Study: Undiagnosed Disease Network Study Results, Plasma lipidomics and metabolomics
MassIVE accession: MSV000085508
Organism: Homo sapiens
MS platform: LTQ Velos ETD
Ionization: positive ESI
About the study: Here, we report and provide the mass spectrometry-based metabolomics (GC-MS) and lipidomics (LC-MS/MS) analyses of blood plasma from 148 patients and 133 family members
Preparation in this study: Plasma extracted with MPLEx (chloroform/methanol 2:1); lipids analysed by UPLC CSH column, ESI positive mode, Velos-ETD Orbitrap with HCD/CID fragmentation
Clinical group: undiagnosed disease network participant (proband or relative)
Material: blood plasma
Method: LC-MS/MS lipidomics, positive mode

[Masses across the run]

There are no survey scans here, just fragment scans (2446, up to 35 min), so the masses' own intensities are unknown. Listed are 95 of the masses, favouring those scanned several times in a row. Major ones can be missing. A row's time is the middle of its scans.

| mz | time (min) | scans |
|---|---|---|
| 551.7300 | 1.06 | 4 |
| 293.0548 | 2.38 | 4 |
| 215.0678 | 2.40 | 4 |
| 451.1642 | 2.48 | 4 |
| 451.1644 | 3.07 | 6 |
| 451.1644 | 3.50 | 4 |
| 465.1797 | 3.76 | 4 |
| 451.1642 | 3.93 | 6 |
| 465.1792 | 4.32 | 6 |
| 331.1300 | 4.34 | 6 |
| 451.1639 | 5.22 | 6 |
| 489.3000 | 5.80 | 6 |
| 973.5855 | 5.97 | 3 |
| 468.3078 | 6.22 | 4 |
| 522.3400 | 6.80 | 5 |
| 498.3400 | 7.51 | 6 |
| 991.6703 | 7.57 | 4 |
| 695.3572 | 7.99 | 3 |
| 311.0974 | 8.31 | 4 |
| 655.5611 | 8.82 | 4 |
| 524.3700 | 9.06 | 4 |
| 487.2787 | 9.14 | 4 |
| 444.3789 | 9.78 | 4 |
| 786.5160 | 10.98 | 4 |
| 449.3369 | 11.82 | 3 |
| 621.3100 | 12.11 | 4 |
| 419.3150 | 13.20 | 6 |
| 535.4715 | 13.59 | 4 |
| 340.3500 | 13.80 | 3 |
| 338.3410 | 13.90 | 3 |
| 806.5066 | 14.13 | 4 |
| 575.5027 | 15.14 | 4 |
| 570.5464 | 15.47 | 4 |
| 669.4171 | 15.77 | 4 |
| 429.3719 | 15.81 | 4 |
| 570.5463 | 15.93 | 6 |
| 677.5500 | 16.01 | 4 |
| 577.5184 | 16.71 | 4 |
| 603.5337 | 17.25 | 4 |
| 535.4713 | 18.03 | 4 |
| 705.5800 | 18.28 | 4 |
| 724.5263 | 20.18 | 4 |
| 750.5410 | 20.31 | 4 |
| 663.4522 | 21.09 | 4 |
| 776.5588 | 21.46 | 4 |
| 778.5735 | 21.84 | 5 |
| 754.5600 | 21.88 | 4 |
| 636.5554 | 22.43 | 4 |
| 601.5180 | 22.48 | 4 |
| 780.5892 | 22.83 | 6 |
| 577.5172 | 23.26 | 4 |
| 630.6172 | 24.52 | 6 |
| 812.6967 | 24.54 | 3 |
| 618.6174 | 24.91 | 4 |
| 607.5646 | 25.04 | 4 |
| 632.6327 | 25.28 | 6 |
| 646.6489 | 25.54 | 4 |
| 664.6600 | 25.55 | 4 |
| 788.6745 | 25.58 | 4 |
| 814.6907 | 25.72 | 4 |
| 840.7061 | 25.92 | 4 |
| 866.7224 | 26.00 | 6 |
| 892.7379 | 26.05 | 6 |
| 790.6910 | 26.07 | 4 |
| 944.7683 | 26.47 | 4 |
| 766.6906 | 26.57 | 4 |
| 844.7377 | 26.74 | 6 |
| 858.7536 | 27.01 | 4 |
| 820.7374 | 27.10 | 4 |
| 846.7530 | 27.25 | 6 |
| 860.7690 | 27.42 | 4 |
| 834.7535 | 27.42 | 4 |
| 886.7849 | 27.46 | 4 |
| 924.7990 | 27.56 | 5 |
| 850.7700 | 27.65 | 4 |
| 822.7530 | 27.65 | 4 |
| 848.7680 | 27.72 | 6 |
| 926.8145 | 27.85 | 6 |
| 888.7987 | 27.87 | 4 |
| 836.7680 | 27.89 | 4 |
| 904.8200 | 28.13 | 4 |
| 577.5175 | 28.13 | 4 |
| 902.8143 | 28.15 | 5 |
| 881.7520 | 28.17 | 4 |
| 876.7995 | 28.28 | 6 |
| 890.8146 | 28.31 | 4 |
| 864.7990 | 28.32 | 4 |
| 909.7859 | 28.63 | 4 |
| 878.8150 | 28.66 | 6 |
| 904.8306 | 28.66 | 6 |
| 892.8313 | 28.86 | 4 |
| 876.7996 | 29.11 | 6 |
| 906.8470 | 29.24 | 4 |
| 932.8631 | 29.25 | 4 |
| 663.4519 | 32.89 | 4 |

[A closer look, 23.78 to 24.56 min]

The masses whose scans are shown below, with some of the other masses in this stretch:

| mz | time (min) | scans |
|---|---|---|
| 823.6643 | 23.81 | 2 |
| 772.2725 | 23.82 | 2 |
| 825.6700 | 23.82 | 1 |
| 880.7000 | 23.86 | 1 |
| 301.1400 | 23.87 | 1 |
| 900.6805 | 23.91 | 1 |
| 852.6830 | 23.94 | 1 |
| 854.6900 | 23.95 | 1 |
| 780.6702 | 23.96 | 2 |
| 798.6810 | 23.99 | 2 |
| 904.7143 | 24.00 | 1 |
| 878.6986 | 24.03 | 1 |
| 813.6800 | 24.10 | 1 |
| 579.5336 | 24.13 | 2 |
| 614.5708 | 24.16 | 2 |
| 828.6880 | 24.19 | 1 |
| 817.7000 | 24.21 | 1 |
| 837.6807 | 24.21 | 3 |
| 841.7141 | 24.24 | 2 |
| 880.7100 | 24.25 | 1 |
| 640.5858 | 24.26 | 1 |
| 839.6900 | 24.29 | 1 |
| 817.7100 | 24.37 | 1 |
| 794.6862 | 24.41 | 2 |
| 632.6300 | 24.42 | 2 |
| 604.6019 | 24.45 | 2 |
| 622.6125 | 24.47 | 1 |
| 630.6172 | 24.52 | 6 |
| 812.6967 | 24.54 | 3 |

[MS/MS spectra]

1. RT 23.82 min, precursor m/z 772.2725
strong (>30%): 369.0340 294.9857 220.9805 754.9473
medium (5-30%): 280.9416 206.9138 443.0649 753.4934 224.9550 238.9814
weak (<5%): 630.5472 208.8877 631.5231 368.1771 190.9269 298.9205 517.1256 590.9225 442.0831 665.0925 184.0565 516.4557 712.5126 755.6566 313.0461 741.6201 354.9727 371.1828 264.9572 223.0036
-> Reads as siloxane background ion. A better scan would help confirm this.

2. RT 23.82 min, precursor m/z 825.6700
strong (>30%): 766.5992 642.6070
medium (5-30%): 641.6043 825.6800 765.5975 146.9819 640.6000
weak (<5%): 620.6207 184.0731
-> Ion formula probably C46H93N2NaO6P+. The selected precursor is its M+2 isotope peak.

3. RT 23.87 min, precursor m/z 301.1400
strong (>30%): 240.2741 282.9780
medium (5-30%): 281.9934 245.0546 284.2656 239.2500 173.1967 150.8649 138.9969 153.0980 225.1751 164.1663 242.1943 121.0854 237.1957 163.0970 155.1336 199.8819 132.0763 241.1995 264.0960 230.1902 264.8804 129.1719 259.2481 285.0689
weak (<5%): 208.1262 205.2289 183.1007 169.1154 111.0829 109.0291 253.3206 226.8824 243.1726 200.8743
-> The ion is C16H22NaO4+. This ion alone may not settle the call.

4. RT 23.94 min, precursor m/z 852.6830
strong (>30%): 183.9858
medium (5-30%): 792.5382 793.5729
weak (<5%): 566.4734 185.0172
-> Ion formula probably C50H95NO7P+. A better scan would help confirm this.

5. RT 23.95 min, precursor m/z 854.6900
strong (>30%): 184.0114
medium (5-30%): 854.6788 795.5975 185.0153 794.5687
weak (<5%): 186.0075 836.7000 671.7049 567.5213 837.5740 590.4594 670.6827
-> Ion formula probably C50H95NO7P+. The selected precursor is its M+2 isotope peak.

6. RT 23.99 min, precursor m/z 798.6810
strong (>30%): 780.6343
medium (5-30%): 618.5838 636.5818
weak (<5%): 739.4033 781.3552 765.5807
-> The ion is C47H92NO8+. A better scan would help confirm this. Some main peaks are unassigned, so the spectrum may be mixed.

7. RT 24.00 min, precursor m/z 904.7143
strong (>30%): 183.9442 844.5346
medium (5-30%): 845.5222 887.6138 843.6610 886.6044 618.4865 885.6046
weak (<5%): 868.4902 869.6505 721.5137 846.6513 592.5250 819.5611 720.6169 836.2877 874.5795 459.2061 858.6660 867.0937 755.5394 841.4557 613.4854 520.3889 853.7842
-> Ion formula probably C54H99NO7P+. A better scan would help confirm this. Some main peaks are unassigned, so the spectrum may be mixed.

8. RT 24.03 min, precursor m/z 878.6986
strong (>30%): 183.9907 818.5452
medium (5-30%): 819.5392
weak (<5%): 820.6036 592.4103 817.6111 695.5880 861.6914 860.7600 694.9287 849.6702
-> Ion formula probably C52H97NO7P+. A better scan would help confirm this.

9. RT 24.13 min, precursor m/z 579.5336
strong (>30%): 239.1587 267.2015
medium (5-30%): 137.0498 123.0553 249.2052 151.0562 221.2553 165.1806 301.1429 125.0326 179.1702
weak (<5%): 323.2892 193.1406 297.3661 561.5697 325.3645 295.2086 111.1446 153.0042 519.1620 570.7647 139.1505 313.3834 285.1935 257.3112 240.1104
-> The ion is C37H71O4+. A better scan would help confirm this.

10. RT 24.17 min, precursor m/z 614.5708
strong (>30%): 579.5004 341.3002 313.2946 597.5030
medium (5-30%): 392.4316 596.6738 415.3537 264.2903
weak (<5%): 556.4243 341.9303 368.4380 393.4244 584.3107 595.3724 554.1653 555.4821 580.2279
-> Ion formula probably C37H76NO5+.

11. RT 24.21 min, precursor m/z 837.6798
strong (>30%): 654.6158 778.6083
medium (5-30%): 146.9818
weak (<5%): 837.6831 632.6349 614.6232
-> Likely the lipid SM 42:1;O2 (C47H95N2O6P, [M+Na]+).
Annotated peaks:
- 146.9818: C2H5NaO4P+
- 654.6158: C42H81NNaO2+
- 778.6083: C44H86NNaO6P+
- 837.6831: C47H95N2NaO6P+ precursor

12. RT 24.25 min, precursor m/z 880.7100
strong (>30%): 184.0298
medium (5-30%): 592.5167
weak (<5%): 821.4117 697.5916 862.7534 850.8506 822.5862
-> Ion formula probably C52H99NO7P+. A better scan would help confirm this.

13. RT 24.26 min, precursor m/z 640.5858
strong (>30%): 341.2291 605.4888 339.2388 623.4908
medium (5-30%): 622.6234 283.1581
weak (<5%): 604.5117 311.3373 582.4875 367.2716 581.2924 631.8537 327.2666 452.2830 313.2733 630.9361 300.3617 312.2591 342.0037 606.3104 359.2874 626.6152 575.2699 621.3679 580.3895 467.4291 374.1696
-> Ion formula probably C39H78NO5+.

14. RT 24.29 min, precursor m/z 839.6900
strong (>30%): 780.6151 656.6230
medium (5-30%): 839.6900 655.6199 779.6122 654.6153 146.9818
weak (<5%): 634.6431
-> Ion formula probably C47H95N2NaO6P+. The selected precursor is its M+2 isotope peak.

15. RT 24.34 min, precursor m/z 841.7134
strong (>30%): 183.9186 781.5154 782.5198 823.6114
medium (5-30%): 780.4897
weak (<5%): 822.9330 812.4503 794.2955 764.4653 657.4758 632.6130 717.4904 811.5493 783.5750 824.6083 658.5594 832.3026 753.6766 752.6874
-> Ion formula probably C49H98N2O6P+. A better scan would help confirm this. Some main peaks are unassigned, so the spectrum may be mixed.

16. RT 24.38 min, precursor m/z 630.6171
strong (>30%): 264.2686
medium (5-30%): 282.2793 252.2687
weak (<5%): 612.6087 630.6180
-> Tentatively the lipid Cer 42:2;O2 (C42H81NO3, [M+H-H2O]+).
Annotated peaks:
- 252.2687: C17H34N+
- 264.2686: C18H34N+
- 282.2793: C18H36NO+
- 630.6180: C42H80NO2+ precursor

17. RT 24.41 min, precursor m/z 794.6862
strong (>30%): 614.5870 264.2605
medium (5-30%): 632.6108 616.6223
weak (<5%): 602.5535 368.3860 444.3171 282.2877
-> Likely the lipid HexCer 42:1;O2 (C48H93NO8, [M+H-H2O]+). A better scan would help confirm this.
Annotated peaks:
- 614.5870: C41H76NO2+

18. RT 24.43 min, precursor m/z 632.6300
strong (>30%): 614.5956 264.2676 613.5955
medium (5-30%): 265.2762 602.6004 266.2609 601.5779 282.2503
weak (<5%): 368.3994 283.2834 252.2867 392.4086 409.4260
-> Reads as inorganic or metal-containing ion. A better scan would help confirm this.

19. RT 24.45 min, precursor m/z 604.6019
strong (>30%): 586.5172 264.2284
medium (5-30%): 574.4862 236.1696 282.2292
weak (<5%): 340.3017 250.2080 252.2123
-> The ion is C40H78NO2+. A better scan would help confirm this. Some main peaks are unassigned, so the spectrum may be mixed.

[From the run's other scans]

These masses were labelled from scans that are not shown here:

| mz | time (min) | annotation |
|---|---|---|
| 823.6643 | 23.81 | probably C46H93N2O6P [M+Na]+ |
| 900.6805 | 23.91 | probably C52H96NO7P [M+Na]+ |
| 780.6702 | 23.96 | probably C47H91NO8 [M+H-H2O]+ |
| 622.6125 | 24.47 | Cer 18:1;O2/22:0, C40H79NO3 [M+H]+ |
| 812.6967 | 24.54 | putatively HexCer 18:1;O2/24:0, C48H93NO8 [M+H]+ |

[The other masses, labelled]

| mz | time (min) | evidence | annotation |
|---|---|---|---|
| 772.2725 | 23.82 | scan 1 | probably a siloxane background ion |
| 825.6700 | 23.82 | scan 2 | perhaps an isotope peak of C46H93N2NaO6P+ |
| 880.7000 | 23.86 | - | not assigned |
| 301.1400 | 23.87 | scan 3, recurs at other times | probably C16H22NaO4+ (perhaps background, or a peak's tail) |
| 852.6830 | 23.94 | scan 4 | tentatively C50H95NO7P+ |
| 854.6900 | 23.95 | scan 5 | perhaps an isotope peak of C50H95NO7P+ |
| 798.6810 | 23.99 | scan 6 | probably C47H92NO8+ (the spectrum may be mixed) |
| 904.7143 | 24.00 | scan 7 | tentatively C54H99NO7P+ (the spectrum may be mixed) |
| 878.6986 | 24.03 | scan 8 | tentatively C52H97NO7P+ |
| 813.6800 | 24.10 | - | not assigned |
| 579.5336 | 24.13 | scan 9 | probably C37H71O4+ |
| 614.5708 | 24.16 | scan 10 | tentatively C37H76NO5+ |
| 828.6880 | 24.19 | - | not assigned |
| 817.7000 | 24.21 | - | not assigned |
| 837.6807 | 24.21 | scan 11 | likely SM 42:1;O2, C47H95N2O6P [M+Na]+ |
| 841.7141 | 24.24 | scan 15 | tentatively C49H98N2O6P+ (the spectrum may be mixed) |
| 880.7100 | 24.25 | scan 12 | tentatively C52H99NO7P+ |
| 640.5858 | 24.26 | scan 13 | tentatively C39H78NO5+ |
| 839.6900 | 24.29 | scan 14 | perhaps an isotope peak of C47H95N2NaO6P+ |
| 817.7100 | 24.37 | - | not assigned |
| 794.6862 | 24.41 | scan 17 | likely HexCer 42:1;O2, C48H93NO8 [M+H-H2O]+ |
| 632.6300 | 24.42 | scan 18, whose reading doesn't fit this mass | not assigned |
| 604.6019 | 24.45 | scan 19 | probably C40H78NO2+ (the spectrum may be mixed) |
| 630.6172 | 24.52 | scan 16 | tentatively Cer 42:2;O2, C42H81NO3 [M+H-H2O]+ |